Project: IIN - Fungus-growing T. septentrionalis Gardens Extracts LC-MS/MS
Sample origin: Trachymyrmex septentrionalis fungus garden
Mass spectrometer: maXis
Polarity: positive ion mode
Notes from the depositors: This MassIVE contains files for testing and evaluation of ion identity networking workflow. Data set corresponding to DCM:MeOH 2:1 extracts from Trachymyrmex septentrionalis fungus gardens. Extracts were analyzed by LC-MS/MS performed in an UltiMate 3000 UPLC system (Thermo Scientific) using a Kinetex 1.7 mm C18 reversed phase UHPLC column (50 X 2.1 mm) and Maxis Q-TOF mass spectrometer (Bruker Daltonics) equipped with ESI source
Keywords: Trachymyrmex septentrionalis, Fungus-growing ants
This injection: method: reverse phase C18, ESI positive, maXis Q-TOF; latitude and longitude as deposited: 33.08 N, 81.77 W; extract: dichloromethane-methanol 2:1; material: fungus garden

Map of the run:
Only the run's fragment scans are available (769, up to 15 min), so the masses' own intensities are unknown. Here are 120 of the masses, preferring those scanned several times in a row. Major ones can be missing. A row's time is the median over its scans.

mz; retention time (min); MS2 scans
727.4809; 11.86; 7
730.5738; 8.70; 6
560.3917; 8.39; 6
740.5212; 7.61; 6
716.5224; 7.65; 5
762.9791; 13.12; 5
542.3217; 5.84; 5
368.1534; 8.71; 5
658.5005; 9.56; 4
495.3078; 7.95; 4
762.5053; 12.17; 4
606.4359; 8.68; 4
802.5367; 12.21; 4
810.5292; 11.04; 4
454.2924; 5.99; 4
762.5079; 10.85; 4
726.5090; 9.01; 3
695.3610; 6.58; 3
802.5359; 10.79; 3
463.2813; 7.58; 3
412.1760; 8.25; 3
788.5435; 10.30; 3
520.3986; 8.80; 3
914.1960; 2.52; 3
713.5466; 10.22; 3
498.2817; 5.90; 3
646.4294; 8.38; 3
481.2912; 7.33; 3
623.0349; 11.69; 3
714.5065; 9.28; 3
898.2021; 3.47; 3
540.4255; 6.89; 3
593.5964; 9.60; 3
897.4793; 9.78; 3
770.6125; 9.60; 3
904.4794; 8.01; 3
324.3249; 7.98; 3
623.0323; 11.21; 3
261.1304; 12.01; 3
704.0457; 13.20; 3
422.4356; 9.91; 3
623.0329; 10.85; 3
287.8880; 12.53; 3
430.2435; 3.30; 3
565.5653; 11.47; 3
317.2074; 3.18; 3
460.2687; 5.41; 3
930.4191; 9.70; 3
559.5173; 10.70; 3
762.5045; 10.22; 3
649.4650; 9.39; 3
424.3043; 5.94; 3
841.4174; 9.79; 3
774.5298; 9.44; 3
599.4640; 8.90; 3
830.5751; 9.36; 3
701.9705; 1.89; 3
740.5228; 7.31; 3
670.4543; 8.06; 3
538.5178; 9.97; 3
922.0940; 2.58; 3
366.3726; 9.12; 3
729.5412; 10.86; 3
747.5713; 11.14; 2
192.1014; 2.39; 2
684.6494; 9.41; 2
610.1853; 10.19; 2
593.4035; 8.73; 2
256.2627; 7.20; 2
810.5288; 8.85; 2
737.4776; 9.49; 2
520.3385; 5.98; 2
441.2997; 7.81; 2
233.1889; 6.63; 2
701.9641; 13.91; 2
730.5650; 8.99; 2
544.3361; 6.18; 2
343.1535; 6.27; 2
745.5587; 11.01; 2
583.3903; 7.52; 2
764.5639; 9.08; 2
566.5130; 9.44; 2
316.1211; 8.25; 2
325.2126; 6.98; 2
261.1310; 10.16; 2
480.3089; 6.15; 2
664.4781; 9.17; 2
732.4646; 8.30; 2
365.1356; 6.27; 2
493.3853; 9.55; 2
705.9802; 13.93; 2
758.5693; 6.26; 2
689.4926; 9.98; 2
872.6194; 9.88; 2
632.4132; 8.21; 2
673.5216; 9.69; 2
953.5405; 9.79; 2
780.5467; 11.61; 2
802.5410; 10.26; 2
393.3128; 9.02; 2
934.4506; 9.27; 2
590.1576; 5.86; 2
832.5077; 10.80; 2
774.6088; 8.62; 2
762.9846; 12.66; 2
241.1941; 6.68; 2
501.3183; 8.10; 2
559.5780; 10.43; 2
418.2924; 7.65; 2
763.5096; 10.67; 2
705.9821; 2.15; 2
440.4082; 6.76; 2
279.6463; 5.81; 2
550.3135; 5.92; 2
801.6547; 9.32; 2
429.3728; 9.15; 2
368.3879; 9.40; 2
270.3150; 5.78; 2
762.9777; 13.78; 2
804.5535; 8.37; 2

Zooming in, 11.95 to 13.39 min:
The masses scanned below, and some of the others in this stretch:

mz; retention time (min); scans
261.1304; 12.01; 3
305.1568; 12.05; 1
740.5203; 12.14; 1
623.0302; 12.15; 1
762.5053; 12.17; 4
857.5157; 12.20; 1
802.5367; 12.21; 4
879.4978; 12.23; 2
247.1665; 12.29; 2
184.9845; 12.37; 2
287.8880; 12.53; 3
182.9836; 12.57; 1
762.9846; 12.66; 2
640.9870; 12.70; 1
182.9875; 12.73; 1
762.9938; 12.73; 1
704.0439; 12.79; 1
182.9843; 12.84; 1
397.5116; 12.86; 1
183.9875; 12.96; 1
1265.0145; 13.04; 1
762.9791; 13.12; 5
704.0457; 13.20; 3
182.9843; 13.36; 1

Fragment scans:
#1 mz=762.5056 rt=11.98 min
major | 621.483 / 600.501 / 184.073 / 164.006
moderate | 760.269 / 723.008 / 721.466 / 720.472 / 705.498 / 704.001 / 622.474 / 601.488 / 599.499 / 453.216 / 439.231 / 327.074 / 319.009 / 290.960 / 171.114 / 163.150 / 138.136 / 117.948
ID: Tentative composition C43H73NO8P+.

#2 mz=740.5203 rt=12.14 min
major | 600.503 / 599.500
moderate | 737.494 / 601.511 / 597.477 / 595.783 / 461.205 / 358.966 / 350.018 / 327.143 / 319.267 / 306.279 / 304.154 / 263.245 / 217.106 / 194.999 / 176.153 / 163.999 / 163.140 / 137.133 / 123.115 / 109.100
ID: Lipid: PE 36:4 (C41H74NO8P, [M+H]+). Only the total of carbons and double bonds is known.
Peak assignments:
109.100 C8H13+
137.133 C10H17+
217.106 C10H17O5+
306.279 C20H36NO+
599.500 C39H67O4+

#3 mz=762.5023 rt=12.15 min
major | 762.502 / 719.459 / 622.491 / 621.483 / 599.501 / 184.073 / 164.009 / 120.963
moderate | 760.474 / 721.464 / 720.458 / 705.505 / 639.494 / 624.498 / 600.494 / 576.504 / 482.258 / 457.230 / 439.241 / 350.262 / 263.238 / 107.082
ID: Comes out with scan 2, and together they fit one molecule, C41H74NO8P, as [M+H]+ there and [M+Na]+ here. So this ion is probably C41H74NNaO8P+.
Peak assignments:
263.238 C18H31O+
439.241 C18H41NaO8P+
457.230 C21H39NaO7P+
621.483 C39H66NaO4+
719.459 C39H69NaO8P+ (C2H5N lost)
720.458 C38H68NNaO8P+ (C3H6 lost)
762.502 C41H74NNaO8P+ precursor

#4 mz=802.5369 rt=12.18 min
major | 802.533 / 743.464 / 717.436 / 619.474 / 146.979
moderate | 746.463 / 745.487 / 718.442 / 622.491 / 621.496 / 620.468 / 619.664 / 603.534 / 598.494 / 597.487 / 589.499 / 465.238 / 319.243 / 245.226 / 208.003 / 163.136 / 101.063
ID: A weak lead: PC 38:8, C46H76NO8P, [M+H]+. Confidence 0.58.
Peak assignments:
245.226 C18H29+
319.243 C24H31+
465.238 C25H38O6P+
603.534 C39H71O4+
622.491 C37H69NO4P+
718.442 C40H65NO8P+ (C6H12 lost)
743.464 C43H68O8P+ (C3H9N lost)
802.533 C46H77NO8P+ precursor

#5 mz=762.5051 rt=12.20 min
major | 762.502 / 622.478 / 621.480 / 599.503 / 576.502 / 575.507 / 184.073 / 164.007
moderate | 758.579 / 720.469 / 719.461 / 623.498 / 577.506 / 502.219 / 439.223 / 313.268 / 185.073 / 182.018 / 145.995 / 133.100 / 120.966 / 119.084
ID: Appears at about the same time as scan 2, and together they fit one molecule, C41H74NO8P, as [M+H]+ there and [M+Na]+ here. So this ion is probably C41H74NNaO8P+.
Peak assignments:
119.084 C9H11+
164.007 C2H8NNaO4P+
182.018 C2H10NNaO5P+
719.461 C39H69NaO8P+ (C2H5N lost)
762.502 C41H74NNaO8P+ precursor

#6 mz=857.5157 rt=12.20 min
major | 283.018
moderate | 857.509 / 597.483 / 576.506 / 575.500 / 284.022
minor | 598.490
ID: Ion C43H79NaO13P+, likely [M+Na]+ of C43H79O13P; structure open. Confidence 0.99.
Peak assignments:
283.018 C6H13NaO9P+
857.509 C43H79NaO13P+ precursor

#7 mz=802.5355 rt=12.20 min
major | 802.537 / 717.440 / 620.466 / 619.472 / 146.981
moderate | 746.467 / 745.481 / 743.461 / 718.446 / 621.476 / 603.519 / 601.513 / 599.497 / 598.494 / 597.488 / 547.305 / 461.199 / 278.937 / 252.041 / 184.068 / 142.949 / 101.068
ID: Tentative composition C46H77NO8P+. Confidence 0.75. Class: Glycerophospholipids.
Peak assignments:
252.041 C11H11NO4P+
743.461 C43H68O8P+ (C3H9N lost)
745.481 C43H70O8P+ (C3H7N lost)
802.537 C46H77NO8P+ precursor

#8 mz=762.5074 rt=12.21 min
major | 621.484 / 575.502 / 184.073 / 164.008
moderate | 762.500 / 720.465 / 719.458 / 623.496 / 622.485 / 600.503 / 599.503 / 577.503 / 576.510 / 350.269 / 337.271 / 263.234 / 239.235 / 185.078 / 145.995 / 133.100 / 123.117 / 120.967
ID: Elutes with scan 2, and the two masses fit one molecule, C41H74NO8P, as [M+H]+ there and [M+Na]+ here. So this ion is probably C41H74NNaO8P+.
Peak assignments:
120.967 C2H2O4P+
123.117 C9H15+
133.100 C10H13+
164.008 C2H8NNaO4P+
239.235 C16H31O+
263.234 C16H32NaO+
350.269 C21H36NO3+
621.484 C39H66NaO4+
719.458 C39H69NaO8P+ (C2H5N lost)
762.500 C41H74NNaO8P+ precursor

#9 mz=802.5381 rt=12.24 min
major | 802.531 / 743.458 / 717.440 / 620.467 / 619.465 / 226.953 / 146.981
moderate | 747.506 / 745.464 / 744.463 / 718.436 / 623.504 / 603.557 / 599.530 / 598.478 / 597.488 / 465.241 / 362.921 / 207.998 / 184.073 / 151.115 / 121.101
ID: A weak lead: PC 38:8, C46H76NO8P, [M+H]+. Confidence 0.58.
Peak assignments:
121.101 C9H13+
184.073 C5H15NO4P+
465.241 C25H38O6P+
743.458 C43H68O8P+ (C3H9N lost)
802.531 C46H77NO8P+ precursor

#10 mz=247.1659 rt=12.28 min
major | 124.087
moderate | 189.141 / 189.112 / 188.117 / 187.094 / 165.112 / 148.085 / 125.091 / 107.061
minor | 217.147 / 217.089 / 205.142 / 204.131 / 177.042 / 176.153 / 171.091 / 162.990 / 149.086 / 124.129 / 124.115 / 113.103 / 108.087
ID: The ion is C12H19N6+. A better scan would help confirm this. Confidence 0.96.
Peak assignments:
107.061 C6H7N2+
124.087 C6H10N3+
165.112 C8H13N4+ (C4H6N2 lost)
188.117 C11H14N3+ (CH5N3 lost)
189.112 C10H13N4+ (C2H6N2 lost)

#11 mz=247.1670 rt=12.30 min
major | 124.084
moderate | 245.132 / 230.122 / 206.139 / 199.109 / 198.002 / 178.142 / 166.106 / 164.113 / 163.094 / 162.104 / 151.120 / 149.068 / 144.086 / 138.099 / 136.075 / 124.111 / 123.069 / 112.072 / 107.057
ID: The ion is C12H19N6+. A better scan would help confirm this. Much of the strong signal is not assigned to this ion.

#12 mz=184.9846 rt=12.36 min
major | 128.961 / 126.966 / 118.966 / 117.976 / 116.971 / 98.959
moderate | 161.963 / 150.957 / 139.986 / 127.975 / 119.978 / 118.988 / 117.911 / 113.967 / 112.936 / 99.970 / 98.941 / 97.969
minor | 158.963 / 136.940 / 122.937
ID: Reads as inorganic or metal-containing ion. Confidence 0.80.

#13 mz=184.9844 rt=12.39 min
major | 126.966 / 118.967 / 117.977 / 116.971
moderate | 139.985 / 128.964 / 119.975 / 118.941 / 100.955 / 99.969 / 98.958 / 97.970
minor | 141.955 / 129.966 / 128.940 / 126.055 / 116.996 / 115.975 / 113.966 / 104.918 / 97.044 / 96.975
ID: Reads as inorganic or metal-containing ion. Confidence 0.80.

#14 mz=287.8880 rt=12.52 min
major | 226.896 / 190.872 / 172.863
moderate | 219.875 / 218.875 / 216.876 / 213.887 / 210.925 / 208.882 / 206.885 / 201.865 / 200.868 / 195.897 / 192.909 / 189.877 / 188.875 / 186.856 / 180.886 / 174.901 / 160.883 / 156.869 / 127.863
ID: Tentative composition C4H5Cl2KNO5S+. A better scan would help confirm this. Confidence 0.79.
Peak assignments:
172.863 Cl2KO2S+
180.886 C2Cl2KO3+
188.875 Cl2KO5+ (C4H5NS lost)
195.897 C2HCl2KNO3+ (C2H4O2S lost)

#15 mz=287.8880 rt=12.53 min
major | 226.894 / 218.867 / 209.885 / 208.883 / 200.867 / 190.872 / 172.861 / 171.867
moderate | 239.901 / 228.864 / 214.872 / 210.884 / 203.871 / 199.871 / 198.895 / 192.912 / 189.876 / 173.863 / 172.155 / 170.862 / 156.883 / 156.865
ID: Tentative composition C4H5Cl2KNO5S+. A better scan would help confirm this. Much of the strong signal is not assigned to this ion.

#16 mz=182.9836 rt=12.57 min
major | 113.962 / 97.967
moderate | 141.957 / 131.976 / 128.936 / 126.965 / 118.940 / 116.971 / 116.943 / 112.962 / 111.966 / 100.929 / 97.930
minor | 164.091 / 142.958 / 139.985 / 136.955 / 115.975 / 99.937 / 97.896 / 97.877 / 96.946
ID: Reads as inorganic or metal-containing ion. Confidence 0.80.

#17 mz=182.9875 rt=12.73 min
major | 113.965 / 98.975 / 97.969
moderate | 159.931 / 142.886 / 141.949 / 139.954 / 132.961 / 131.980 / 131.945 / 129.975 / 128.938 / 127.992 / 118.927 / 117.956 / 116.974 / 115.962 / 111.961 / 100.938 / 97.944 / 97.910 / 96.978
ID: Reads as inorganic or metal-containing ion. A better scan would help confirm this. Confidence 0.76.

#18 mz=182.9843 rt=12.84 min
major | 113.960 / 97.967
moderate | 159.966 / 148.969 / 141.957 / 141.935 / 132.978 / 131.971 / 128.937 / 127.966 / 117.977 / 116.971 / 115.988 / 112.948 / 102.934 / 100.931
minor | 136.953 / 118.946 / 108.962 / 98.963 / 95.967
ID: Reads as inorganic or metal-containing ion. Confidence 0.80.

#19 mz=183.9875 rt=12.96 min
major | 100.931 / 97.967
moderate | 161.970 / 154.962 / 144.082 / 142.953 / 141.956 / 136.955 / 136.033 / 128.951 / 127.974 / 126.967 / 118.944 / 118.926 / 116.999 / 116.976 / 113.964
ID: Reads as inorganic or metal-containing ion. A better scan would help confirm this. Confidence 0.71.

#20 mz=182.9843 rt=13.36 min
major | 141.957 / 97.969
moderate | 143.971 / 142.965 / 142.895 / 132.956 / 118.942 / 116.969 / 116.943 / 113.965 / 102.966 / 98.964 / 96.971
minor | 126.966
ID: Reads as inorganic or metal-containing ion. Confidence 0.80.

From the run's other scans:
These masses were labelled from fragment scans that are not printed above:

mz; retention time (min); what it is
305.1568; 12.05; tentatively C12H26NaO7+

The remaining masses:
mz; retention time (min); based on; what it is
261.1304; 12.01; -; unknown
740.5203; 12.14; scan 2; PE 36:4, C41H74NO8P [M+H]+
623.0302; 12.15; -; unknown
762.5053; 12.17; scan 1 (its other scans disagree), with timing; tentatively C43H73NO8P+, though it may just be [M+Na]+ of the molecule that gives 740.5203 (PE 36:4)
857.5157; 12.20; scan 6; probably C43H79O13P [M+Na]+
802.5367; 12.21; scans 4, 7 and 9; tentatively PC 38:8, C46H76NO8P [M+H]+
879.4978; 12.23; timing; probably [M+2Na-H]+ of the molecule that gives 857.5157 (C43H79O13P)
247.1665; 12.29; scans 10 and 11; probably C12H19N6+
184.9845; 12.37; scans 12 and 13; probably an inorganic or metal-containing ion
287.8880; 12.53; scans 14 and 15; tentatively C4H5Cl2KNO5S+
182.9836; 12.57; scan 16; probably an inorganic or metal-containing ion
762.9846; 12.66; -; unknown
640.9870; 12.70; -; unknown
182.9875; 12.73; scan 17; probably an inorganic or metal-containing ion
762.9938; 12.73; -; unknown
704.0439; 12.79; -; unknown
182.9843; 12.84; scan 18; probably an inorganic or metal-containing ion
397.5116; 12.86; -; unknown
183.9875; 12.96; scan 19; probably an inorganic or metal-containing ion
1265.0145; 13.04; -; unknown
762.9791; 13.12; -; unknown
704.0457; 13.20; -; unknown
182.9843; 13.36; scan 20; probably an inorganic or metal-containing ion

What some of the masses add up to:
- At 12.20 min, 2 masses probably come from one molecule, C43H79O13P: 857.5157 [M+Na]+ and 879.4978 [M+2Na-H]+.